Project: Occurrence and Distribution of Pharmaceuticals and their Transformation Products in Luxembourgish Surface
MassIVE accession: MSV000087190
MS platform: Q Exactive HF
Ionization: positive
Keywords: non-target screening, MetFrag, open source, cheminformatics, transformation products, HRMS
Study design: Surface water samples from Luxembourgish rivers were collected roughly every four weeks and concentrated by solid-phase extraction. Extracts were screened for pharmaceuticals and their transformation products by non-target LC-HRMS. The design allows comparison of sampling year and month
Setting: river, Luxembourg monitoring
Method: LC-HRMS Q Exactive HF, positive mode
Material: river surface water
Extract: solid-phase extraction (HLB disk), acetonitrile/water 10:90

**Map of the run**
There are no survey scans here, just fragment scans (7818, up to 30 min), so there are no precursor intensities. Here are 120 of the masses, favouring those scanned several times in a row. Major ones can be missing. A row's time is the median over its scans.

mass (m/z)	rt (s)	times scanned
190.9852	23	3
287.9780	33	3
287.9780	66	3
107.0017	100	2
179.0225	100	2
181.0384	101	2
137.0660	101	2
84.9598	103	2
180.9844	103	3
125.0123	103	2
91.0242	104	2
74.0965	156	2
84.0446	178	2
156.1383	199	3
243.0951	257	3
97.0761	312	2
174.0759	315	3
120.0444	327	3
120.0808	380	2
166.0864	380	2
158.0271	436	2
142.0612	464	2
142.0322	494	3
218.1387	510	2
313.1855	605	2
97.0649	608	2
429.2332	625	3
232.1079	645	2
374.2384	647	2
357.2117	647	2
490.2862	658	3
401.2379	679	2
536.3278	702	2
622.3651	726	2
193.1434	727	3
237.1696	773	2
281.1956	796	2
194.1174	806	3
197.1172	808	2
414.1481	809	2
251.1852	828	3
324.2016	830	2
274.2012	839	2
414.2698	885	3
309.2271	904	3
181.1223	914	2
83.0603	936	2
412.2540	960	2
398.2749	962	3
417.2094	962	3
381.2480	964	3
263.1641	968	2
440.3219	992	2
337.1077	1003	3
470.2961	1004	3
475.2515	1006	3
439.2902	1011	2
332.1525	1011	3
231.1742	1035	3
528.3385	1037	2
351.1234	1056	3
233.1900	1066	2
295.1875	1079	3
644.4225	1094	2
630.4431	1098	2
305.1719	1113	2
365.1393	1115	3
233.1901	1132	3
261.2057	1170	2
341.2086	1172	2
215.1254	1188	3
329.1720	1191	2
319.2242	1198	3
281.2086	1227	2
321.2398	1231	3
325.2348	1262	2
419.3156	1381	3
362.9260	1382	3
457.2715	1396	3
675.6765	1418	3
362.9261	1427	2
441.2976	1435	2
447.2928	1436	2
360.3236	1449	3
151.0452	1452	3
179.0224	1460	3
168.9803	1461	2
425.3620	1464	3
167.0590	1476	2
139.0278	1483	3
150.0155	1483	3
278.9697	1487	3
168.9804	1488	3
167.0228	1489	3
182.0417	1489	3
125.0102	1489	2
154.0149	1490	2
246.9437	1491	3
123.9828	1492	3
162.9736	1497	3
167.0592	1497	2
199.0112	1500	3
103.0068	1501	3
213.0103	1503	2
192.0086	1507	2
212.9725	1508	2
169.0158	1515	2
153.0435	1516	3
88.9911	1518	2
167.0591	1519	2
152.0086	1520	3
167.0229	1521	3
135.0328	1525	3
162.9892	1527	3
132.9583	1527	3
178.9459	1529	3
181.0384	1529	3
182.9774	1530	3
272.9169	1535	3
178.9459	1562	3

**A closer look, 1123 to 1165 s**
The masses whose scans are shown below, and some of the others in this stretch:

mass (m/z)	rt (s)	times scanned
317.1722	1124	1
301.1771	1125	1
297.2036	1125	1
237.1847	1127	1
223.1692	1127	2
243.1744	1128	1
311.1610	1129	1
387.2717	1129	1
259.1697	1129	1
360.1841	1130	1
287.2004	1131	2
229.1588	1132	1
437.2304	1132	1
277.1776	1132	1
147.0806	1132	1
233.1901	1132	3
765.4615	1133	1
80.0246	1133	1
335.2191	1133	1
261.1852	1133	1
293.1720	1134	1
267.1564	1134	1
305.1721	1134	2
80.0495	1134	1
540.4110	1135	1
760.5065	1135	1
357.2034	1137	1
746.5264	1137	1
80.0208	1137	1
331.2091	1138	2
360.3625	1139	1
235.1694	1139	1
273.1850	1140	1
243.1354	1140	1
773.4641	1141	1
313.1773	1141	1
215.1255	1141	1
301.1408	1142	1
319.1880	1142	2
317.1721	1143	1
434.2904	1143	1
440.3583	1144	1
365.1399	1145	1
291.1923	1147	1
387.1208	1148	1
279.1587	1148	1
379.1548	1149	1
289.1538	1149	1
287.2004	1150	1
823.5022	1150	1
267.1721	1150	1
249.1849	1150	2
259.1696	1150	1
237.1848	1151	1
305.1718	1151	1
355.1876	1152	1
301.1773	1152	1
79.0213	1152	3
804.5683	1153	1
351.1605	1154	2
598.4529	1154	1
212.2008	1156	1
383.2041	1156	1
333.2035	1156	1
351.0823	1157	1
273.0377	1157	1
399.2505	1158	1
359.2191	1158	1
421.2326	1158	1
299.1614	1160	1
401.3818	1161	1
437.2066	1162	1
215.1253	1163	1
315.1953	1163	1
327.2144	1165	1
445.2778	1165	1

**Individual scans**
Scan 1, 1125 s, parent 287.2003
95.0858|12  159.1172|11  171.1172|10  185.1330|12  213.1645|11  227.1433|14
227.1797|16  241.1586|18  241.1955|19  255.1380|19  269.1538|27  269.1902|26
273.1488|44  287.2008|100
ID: The ion is C19H27O2+.
Peak assignments:
  95.0858 C7H11+
  159.1172 C12H15+
  171.1172 C13H15+
  185.1330 C14H17+
  213.1645 C16H21+ (C3H6O2 lost)
  227.1433 C16H19O+ (C3H8O lost)
  227.1797 C17H23+ (C2H4O2 lost)
  241.1586 C17H21O+ (C2H6O lost)
  241.1955 C18H25+ (CH2O2 lost)
  269.1902 C19H25O+ (H2O lost)
  287.2008 precursor

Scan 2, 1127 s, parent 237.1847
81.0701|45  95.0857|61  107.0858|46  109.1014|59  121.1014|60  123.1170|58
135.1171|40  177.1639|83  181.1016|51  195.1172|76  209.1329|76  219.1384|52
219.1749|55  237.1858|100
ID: Ion C15H25O2+, likely [M+H]+ of C15H24O2; structure open.
Peak assignments:
  81.0701 C6H9+
  95.0857 C7H11+
  107.0858 C8H11+
  109.1014 C8H13+
  121.1014 C9H13+
  123.1170 C9H15+
  135.1171 C10H15+
  177.1639 C13H21+ (C2H4O2 lost)
  219.1749 C15H23O+ (H2O lost)
  237.1858 precursor

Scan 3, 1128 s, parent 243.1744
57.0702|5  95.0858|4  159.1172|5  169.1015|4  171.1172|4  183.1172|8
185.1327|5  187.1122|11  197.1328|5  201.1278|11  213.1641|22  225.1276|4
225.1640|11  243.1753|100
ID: The ion is C17H23O+.
Peak assignments:
  57.0702 C4H9+
  95.0858 C7H11+
  159.1172 C12H15+ (C5H8O lost)
  169.1015 C13H13+ (C4H10O lost)
  171.1172 C13H15+ (C4H8O lost)
  183.1172 C14H15+ (C3H8O lost)
  185.1327 C14H17+ (C3H6O lost)
  187.1122 C13H15O+ (C4H8 lost)
  197.1328 C15H17+ (C2H6O lost)
  201.1278 C14H17O+ (C3H6 lost)
  213.1641 C16H21+ (CH2O lost)
  225.1640 C17H21+ (H2O lost)
  243.1753 precursor

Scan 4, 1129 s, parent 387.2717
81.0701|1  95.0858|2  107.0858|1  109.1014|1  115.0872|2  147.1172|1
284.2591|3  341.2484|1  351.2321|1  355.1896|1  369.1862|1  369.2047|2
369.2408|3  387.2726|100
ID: Low-mass fragments fit 147.1172 C11H15+, 115.0872 C5H11N2O+, 109.1014 C8H13+, 107.0858 C8H11+, 95.0858 C7H11+, 81.0701 C6H9+. No confident formula. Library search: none.

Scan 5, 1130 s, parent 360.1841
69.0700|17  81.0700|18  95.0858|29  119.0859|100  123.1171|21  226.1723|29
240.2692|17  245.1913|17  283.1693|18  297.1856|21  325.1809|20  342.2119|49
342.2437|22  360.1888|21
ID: Low-mass fragments fit 123.1171 C9H15+, 119.0859 C9H11+, 95.0858 C7H11+, 81.0700 C6H9+, 69.0700 C5H9+. No confident formula. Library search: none.

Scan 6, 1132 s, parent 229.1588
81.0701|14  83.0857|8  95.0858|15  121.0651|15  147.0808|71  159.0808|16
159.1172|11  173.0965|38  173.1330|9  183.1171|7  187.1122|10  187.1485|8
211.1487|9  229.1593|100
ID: The ion is C16H21O+.
Peak assignments:
  81.0701 C6H9+
  83.0857 C6H11+
  95.0858 C7H11+
  121.0651 C8H9O+
  147.0808 C10H11O+ (C6H10 lost)
  159.0808 C11H11O+ (C5H10 lost)
  159.1172 C12H15+ (C4H6O lost)
  173.0965 C12H13O+ (C4H8 lost)
  173.1330 C13H17+ (C3H4O lost)
  183.1171 C14H15+ (C2H6O lost)
  187.1122 C13H15O+ (C3H6 lost)
  187.1485 C14H19+ (C2H2O lost)
  211.1487 C16H19+ (H2O lost)
  229.1593 precursor

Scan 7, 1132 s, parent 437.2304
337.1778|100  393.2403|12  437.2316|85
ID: Ion C25H34NaO5+, likely [M+Na]+ of C25H34O5; structure open. Class: Prenol lipids.
Peak assignments:
  337.1778 C20H26NaO3+
  393.2403 C24H34NaO3+ (CO2 lost)
  437.2316 precursor

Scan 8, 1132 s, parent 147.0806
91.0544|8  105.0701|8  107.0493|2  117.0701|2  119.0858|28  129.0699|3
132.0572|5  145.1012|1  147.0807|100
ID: The ion is C10H11O+. Class: Benzene and substituted derivatives.
Peak assignments:
  91.0544 C7H7+ (C3H4O lost)
  105.0701 C8H9+ (C2H2O lost)
  107.0493 C7H7O+ (C3H4 lost)
  117.0701 C9H9+ (CH2O lost)
  119.0858 C9H11+ (CO lost)
  129.0699 C10H9+ (H2O lost)
  132.0572 C9H8O+•
  147.0807 precursor

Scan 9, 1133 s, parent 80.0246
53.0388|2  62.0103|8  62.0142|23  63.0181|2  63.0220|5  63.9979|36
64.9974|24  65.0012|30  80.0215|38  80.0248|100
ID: The ion is C2H7OS+. What was isolated is the M+1 isotope of that ion.

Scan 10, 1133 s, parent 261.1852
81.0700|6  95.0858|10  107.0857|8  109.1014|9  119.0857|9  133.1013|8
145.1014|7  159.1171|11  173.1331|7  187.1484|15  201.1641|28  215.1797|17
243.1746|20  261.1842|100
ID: The ion is C17H25O2+.
Peak assignments:
  81.0700 C6H9+
  95.0858 C7H11+
  107.0857 C8H11+
  109.1014 C8H13+
  119.0857 C9H11+
  133.1013 C10H13+
  145.1014 C11H13+
  159.1171 C12H15+
  173.1331 C13H17+ (C4H8O2 lost)
  187.1484 C14H19+ (C3H6O2 lost)
  201.1641 C15H21+ (C2H4O2 lost)
  215.1797 C16H23+ (CH2O2 lost)
  243.1746 C17H23O+ (H2O lost)
  261.1842 precursor

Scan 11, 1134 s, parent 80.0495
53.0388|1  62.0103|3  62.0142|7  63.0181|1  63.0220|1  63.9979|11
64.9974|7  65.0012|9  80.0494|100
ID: Tentative composition C5H6N+.

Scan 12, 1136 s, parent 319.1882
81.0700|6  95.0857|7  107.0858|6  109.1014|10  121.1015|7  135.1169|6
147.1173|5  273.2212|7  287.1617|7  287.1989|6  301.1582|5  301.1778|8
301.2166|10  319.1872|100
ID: The ion is C17H28NaO4+. This ion alone may not settle the call.
Peak assignments:
  81.0700 C6H9+
  95.0857 C7H11+
  107.0858 C8H11+
  109.1014 C8H13+
  121.1015 C9H13+
  135.1169 C10H15+
  147.1173 C11H15+
  287.1617 C16H24NaO3+ (CH4O lost)
  301.1778 C17H26NaO3+ (H2O lost)
  319.1872 precursor

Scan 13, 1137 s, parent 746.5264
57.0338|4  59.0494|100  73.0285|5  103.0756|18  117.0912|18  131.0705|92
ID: Ion C36H76NO14+, likely [M+NH4]+ of C36H72O14; structure open. Class: Organooxygen compounds.
Chance of each structure for C36H72O14 [M+NH4]+:
  CC(O)COC(C)COC(C)COC(C)COC(C)COC(C)COC(C)COC(C)COC(C)COC(C)COC(C)COCCC(=O)O (0.16)
  something else (0.84)
Peak assignments:
  57.0338 C3H5O+
  59.0494 C3H7O+
  73.0285 C3H5O2+
  103.0756 C5H11O2+
  117.0912 C6H13O2+
  131.0705 C6H11O3+

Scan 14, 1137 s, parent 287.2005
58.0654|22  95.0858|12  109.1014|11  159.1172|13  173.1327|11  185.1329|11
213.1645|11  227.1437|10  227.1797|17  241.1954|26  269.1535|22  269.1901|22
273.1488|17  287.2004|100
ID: The ion is C19H27O2+.
Peak assignments:
  95.0858 C7H11+
  109.1014 C8H13+
  159.1172 C12H15+
  173.1327 C13H17+
  185.1329 C14H17+
  213.1645 C16H21+ (C3H6O2 lost)
  227.1437 C16H19O+ (C3H8O lost)
  227.1797 C17H23+ (C2H4O2 lost)
  241.1954 C18H25+ (CH2O2 lost)
  269.1901 C19H25O+ (H2O lost)
  287.2004 precursor

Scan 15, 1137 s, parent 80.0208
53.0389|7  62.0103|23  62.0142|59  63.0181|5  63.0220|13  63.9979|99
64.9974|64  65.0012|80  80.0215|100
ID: Losses from the precursor: H2O to 62.0103. No confident formula. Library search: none.

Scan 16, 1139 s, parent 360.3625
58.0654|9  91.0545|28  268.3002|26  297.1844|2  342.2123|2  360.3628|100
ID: The ion is C25H46N+. Class: Benzene and substituted derivatives.
Peak assignments:
  58.0654 C3H8N+
  91.0545 C7H7+
  268.3002 C18H38N+ (C7H8 lost)
  360.3628 precursor

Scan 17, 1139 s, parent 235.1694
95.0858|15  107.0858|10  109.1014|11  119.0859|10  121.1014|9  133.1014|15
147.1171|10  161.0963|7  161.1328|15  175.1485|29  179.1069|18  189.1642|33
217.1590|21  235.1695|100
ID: The ion is C15H23O2+.
Peak assignments:
  95.0858 C7H11+
  107.0858 C8H11+
  109.1014 C8H13+
  119.0859 C9H11+
  121.1014 C9H13+
  133.1014 C10H13+
  147.1171 C11H15+ (C4H8O2 lost)
  161.0963 C11H13O+ (C4H10O lost)
  161.1328 C12H17+ (C3H6O2 lost)
  175.1485 C13H19+ (C2H4O2 lost)
  179.1069 C11H15O2+ (C4H8 lost)
  189.1642 C14H21+ (CH2O2 lost)
  217.1590 C15H21O+ (H2O lost)
  235.1695 precursor

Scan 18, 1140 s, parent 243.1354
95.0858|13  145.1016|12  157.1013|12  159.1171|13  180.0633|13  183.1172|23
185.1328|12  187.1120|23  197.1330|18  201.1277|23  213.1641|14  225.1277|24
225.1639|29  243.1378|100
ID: Tentative composition C16H19O2+.
Peak assignments:
  95.0858 C7H11+
  145.1016 C11H13+ (C5H6O2 lost)
  157.1013 C12H13+ (C4H6O2 lost)
  159.1171 C12H15+ (C4H4O2 lost)
  183.1172 C14H15+ (C2H4O2 lost)
  185.1328 C14H17+ (C2H2O2 lost)
  187.1120 C13H15O+ (C3H4O lost)
  197.1330 C15H17+ (CH2O2 lost)
  201.1277 C14H17O+ (C2H2O lost)
  225.1277 C16H17O+ (H2O lost)
  243.1378 precursor

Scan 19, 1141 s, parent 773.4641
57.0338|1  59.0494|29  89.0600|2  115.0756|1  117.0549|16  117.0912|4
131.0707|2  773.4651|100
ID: Elutes with scan 13, and together they fit one molecule, C36H72O14, as [M+NH4]+ there and [M+2Na-H]+ here. From this scan alone: Low-mass fragments fit 131.0707 C6H11O3+, 117.0912 C6H13O2+, 117.0549 C5H9O3+, 89.0600 C4H9O2+, 59.0494 C3H7O+. No confident formula. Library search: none.

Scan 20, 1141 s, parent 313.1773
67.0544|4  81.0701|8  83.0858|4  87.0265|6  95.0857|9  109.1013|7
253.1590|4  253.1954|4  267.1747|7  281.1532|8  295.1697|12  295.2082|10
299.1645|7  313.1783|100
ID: The ion is C18H26NaO3+. This ion alone may not settle the call.
Peak assignments:
  67.0544 C5H7+
  81.0701 C6H9+
  83.0858 C6H11+
  95.0857 C7H11+
  109.1013 C8H13+
  253.1590 C18H21O+
  313.1783 precursor

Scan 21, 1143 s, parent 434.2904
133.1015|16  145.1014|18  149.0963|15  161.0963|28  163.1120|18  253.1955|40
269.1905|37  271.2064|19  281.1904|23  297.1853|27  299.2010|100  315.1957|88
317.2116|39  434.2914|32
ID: The ion is C25H40NO5+. Class: Prenol lipids.
Peak assignments:
  133.1015 C10H13+
  145.1014 C11H13+
  149.0963 C10H13O+
  161.0963 C11H13O+
  163.1120 C11H15O+
  253.1955 C19H25+
  269.1905 C19H25O+
  271.2064 C19H27O+
  299.2010 C20H27O2+
  315.1957 C20H27O3+
  317.2116 C20H29O3+
  434.2914 precursor

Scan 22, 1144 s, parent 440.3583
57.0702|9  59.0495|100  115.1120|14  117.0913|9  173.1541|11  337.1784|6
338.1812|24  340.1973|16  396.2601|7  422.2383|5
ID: Ion C22H50NO7+, likely [M+NH4]+ of C22H46O7; structure open. Class: Organooxygen compounds.
Chance of each structure for C22H46O7 [M+NH4]+:
  CCCCOCC(C)OCC(C)OCC(C)OCC(C)OCC(C)OCC(C)O (0.44)
  CCCCOC(C)COC(C)COC(C)COC(C)COC(C)COC(C)CO (0.14)
  CC(C)COC(C)COC(C)COC(C)COC(C)COC(C)COC(C)CO (0.05)
  something else (0.37)
Peak assignments:
  57.0702 C4H9+
  59.0495 C3H7O+
  115.1120 C7H15O+
  117.0913 C6H13O2+
  173.1541 C10H21O2+

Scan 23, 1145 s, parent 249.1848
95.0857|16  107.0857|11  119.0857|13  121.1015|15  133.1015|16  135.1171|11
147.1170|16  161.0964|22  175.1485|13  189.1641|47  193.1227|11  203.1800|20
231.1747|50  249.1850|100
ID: The ion is C16H25O2+.
Peak assignments:
  95.0857 C7H11+
  107.0857 C8H11+
  119.0857 C9H11+
  121.1015 C9H13+
  133.1015 C10H13+
  135.1171 C10H15+
  147.1170 C11H15+
  161.0964 C11H13O+ (C5H12O lost)
  175.1485 C13H19+ (C3H6O2 lost)
  189.1641 C14H21+ (C2H4O2 lost)
  193.1227 C12H17O2+ (C4H8 lost)
  203.1800 C15H23+ (CH2O2 lost)
  231.1747 C16H23O+ (H2O lost)
  249.1850 precursor

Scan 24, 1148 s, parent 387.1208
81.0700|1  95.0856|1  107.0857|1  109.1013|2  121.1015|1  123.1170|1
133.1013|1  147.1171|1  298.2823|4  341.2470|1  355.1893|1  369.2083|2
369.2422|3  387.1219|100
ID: Low-mass fragments fit 147.1171 C11H15+, 133.1013 C10H13+, 123.1170 C9H15+, 121.1015 C9H13+, 109.1013 C8H13+, 107.0857 C8H11+, 95.0856 C7H11+, 81.0700 C6H9+. No confident formula. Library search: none.

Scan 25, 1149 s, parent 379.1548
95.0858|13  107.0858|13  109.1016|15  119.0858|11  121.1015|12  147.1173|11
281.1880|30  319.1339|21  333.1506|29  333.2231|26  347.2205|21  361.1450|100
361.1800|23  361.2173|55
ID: Losses from the precursor: H2O to 361.1450, CH2O2 to 333.1506, C2H4O2 to 319.1339. Low-mass fragments fit 147.1173 C11H15+, 121.1015 C9H13+, 119.0858 C9H11+, 109.1016 C8H13+, 107.0858 C8H11+, 95.0858 C7H11+. No confident formula. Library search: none.

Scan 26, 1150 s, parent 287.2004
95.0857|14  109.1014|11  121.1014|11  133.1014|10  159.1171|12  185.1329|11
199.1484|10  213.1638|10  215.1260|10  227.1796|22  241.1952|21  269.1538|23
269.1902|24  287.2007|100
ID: The ion is C19H27O2+.
Peak assignments:
  95.0857 C7H11+
  109.1014 C8H13+
  121.1014 C9H13+
  133.1014 C10H13+
  159.1171 C12H15+
  185.1329 C14H17+
  199.1484 C15H19+ (C4H8O2 lost)
  213.1638 C16H21+ (C3H6O2 lost)
  227.1796 C17H23+ (C2H4O2 lost)
  241.1952 C18H25+ (CH2O2 lost)
  269.1902 C19H25O+ (H2O lost)
  287.2007 precursor

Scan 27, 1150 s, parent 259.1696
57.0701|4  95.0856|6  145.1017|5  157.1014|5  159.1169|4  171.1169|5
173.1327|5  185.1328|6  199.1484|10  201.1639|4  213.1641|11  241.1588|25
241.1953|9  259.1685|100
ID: The ion is C17H23O2+.
Peak assignments:
  57.0701 C4H9+
  95.0856 C7H11+
  145.1017 C11H13+
  157.1014 C12H13+
  159.1169 C12H15+
  171.1169 C13H15+ (C4H8O2 lost)
  173.1327 C13H17+ (C4H6O2 lost)
  185.1328 C14H17+ (C3H6O2 lost)
  199.1484 C15H19+ (C2H4O2 lost)
  201.1639 C15H21+ (C2H2O2 lost)
  213.1641 C16H21+ (CH2O2 lost)
  241.1588 C17H21O+ (H2O lost)
  259.1685 precursor

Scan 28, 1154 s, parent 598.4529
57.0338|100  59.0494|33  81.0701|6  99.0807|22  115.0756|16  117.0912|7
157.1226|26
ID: Ion C30H64NO10+, likely [M+NH4]+ of C30H60O10; structure open.
Chance of each structure for C30H60O10 [M+NH4]+:
  C=CCOCC(C)OCC(C)OCC(C)OCC(C)OCC(C)OCC(C)OCC(C)OCC(C)OCC(C)O (in silico) (0.18)
  C=CCOC(C)COC(C)COC(C)COC(C)COC(C)COC(C)COC(C)COC(C)COC(C)CO (in silico) (0.05)
  something else (0.77)
Peak assignments:
  57.0338 C3H5O+
  59.0494 C3H7O+
  81.0701 C6H9+
  99.0807 C6H11O+
  115.0756 C6H11O2+
  117.0912 C6H13O2+
  157.1226 C9H17O2+

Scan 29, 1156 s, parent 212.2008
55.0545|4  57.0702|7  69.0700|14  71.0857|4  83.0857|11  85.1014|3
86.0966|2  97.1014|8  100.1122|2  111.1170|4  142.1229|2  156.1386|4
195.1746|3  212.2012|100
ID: Ion C13H26NO+, likely [M+H]+ of C13H25NO; structure open.
Peak assignments:
  55.0545 C4H7+
  57.0702 C4H9+
  69.0700 C5H9+
  71.0857 C5H11+
  83.0857 C6H11+
  85.1014 C6H13+
  86.0966 C5H12N+
  97.1014 C7H13+
  100.1122 C6H14N+
  111.1170 C8H15+
  142.1229 C8H16NO+ (C5H10 lost)
  156.1386 C9H18NO+ (C4H8 lost)
  195.1746 C13H23O+ (NH3 lost)
  212.2012 precursor

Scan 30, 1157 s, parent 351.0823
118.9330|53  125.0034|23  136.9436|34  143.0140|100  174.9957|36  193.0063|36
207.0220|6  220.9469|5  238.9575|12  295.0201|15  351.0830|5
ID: Ion C12H25NaO4PS2+, likely [M+Na]+ of C12H25O4PS2; structure open.
Peak assignments:
  125.0034 C4H6NaOS+
  193.0063 C4H11NaO3PS+
  207.0220 C5H13NaO3PS+
  220.9469 C4H7NaO3PS2+
  238.9575 C4H9NaO4PS2+
  295.0201 C8H17NaO4PS2+ (C4H8 lost)
  351.0830 precursor

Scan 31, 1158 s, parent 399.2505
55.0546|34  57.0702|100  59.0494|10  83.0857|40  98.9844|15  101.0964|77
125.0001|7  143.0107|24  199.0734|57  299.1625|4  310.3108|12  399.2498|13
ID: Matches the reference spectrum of Tri(butoxyethyl)phosphate. Formula C18H39O7P, ion [M+H]+, structure CCCCOCCOP(=O)(OCCOCCCC)OCCOCCCC.
Peak assignments:
  55.0546 C4H7+
  57.0702 C4H9+
  59.0494 C3H7O+
  83.0857 C6H11+
  98.9844 H4O4P+
  101.0964 C6H13O+
  125.0001 C2H6O4P+
  143.0107 C2H8O5P+
  199.0734 C6H16O5P+
  299.1625 C12H28O6P+
  399.2498 precursor

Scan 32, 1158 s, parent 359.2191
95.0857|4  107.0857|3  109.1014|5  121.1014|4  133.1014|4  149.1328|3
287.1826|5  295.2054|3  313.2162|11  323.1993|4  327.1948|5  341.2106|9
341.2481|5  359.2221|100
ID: Losses from the precursor: 2 H2O to 323.1993. Low-mass fragments fit 149.1328 C11H17+, 133.1014 C10H13+, 121.1014 C9H13+, 109.1014 C8H13+, 107.0857 C8H11+, 95.0857 C7H11+. No confident formula. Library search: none.

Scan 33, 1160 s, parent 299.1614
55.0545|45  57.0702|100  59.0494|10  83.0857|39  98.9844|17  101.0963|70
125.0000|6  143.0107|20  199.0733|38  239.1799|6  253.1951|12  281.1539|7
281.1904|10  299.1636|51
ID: Level 3: C12H27O6P | [M+H]+ | Bis(2-butoxyethyl) hydrogen phosphate or isomer | CCCCOCCOP(=O)(O)OCCOCCCC.
Peak assignments:
  55.0545 C4H7+
  57.0702 C4H9+
  59.0494 C3H7O+
  83.0857 C6H11+
  98.9844 H4O4P+
  101.0963 C6H13O+
  143.0107 C2H8O5P+
  199.0733 C6H16O5P+
  299.1636 precursor

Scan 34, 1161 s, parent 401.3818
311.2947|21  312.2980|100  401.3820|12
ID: The ion is C24H50NO3+. What was isolated is the M+1 isotope of that ion.

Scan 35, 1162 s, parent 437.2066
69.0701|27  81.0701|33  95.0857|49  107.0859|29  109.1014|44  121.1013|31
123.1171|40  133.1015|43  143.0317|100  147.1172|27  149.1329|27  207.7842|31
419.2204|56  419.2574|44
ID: Comes out with scan 31, and the two masses fit one molecule, C18H39O7P, as [M+H]+ there and [M+K]+ here. From this scan alone: Low-mass fragments fit 149.1329 C11H17+, 147.1172 C11H15+, 133.1015 C10H13+, 123.1171 C9H15+, 121.1013 C9H13+, 109.1014 C8H13+, 107.0859 C8H11+, 95.0857 C7H11+, 81.0701 C6H9+, 69.0701 C5H9+. No confident formula. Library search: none.

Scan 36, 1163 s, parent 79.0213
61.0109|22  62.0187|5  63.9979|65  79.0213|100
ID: Dimethyl sulfoxide, C[S+](C)[O-]; C2H6OS, [M+H]+. No standard was run.
Chance of each structure for C2H6OS [M+H]+:
  Dimethyl sulfoxide, C[S+](C)[O-] (0.90)
  something else (0.10)
Peak assignments:
  61.0109 C2H5S+ (H2O lost)
  79.0213 precursor

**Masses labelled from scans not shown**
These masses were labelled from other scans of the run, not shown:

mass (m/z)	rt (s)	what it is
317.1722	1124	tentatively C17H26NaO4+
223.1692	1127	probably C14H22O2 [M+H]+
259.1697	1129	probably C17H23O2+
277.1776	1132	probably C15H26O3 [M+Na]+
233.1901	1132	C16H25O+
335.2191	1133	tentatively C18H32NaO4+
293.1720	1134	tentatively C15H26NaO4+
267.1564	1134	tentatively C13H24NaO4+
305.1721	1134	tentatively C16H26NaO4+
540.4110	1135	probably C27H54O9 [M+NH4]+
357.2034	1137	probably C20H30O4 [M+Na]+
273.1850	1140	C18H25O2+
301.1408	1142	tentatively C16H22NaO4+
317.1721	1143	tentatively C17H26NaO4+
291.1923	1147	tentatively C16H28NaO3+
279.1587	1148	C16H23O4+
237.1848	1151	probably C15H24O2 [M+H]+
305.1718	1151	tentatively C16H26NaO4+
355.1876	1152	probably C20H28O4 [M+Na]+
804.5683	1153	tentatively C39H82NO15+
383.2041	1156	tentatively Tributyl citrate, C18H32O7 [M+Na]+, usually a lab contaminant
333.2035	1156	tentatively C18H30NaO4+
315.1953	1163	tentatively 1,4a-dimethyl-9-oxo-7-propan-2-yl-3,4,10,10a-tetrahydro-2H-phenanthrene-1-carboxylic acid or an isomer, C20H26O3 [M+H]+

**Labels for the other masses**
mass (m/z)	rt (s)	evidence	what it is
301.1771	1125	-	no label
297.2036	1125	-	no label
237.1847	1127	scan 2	probably C15H24O2 [M+H]+
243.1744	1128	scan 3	C17H23O+
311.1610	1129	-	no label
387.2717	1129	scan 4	no label
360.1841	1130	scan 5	no label
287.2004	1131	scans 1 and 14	C19H27O2+
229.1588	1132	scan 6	C16H21O+
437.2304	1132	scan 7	probably C25H34O5 [M+Na]+
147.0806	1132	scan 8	C10H11O+
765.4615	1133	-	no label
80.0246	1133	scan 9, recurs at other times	perhaps an isotope peak of C2H7OS+ (perhaps background, or a peak's tail)
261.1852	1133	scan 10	C17H25O2+
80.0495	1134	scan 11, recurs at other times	tentatively C5H6N+ (perhaps background, or a peak's tail)
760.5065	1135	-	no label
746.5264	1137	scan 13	probably C36H72O14 [M+NH4]+
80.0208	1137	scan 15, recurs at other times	no label (perhaps background, or a peak's tail)
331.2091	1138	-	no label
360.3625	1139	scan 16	C25H46N+
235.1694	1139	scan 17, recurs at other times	C15H23O2+ (perhaps background, or a peak's tail)
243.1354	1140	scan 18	tentatively C16H19O2+
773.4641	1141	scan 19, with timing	probably [M+2Na-H]+ of the molecule that gives 746.5264 (C36H72O14)
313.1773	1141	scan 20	probably C18H26NaO3+
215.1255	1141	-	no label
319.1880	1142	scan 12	probably C17H28NaO4+
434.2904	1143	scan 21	C25H40NO5+
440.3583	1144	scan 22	probably C22H46O7 [M+NH4]+
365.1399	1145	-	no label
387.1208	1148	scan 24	no label
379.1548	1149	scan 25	no label
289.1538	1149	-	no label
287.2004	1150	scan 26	C19H27O2+
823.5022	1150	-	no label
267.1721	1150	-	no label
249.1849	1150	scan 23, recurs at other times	C16H25O2+ (perhaps background, or a peak's tail)
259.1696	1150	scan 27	C17H23O2+
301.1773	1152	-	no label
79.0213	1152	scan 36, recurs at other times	Dimethyl sulfoxide, C2H6OS [M+H]+, usually a lab contaminant (perhaps background, or a peak's tail)
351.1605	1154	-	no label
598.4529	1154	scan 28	probably C30H60O10 [M+NH4]+
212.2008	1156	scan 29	probably C13H25NO [M+H]+
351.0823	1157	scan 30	probably C12H25O4PS2 [M+Na]+
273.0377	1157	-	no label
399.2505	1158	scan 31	putatively Tri(butoxyethyl)phosphate, C18H39O7P [M+H]+, usually a lab contaminant
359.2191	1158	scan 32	no label
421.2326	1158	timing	probably [M+Na]+ of the molecule that gives 399.2505 (putatively Tri(butoxyethyl)phosphate), usually a lab contaminant
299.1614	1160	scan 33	tentatively Bis(2-butoxyethyl) hydrogen phosphate or an isomer, C12H27O6P [M+H]+, usually a lab contaminant
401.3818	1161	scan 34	perhaps an isotope peak of C24H50NO3+
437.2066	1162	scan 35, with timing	probably [M+K]+ of the molecule that gives 399.2505 (putatively Tri(butoxyethyl)phosphate), usually a lab contaminant
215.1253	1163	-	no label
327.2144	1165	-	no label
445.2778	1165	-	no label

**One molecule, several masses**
- At 1137 s, 2 masses probably come from one molecule, C36H72O14: 746.5264 [M+NH4]+ and 773.4641 [M+2Na-H]+.
- At 1158 s, 3 masses probably come from one molecule, putatively Tri(butoxyethyl)phosphate (C18H39O7P), usually a lab contaminant: 399.2505 [M+H]+, 421.2326 [M+Na]+ and 437.2066 [M+K]+.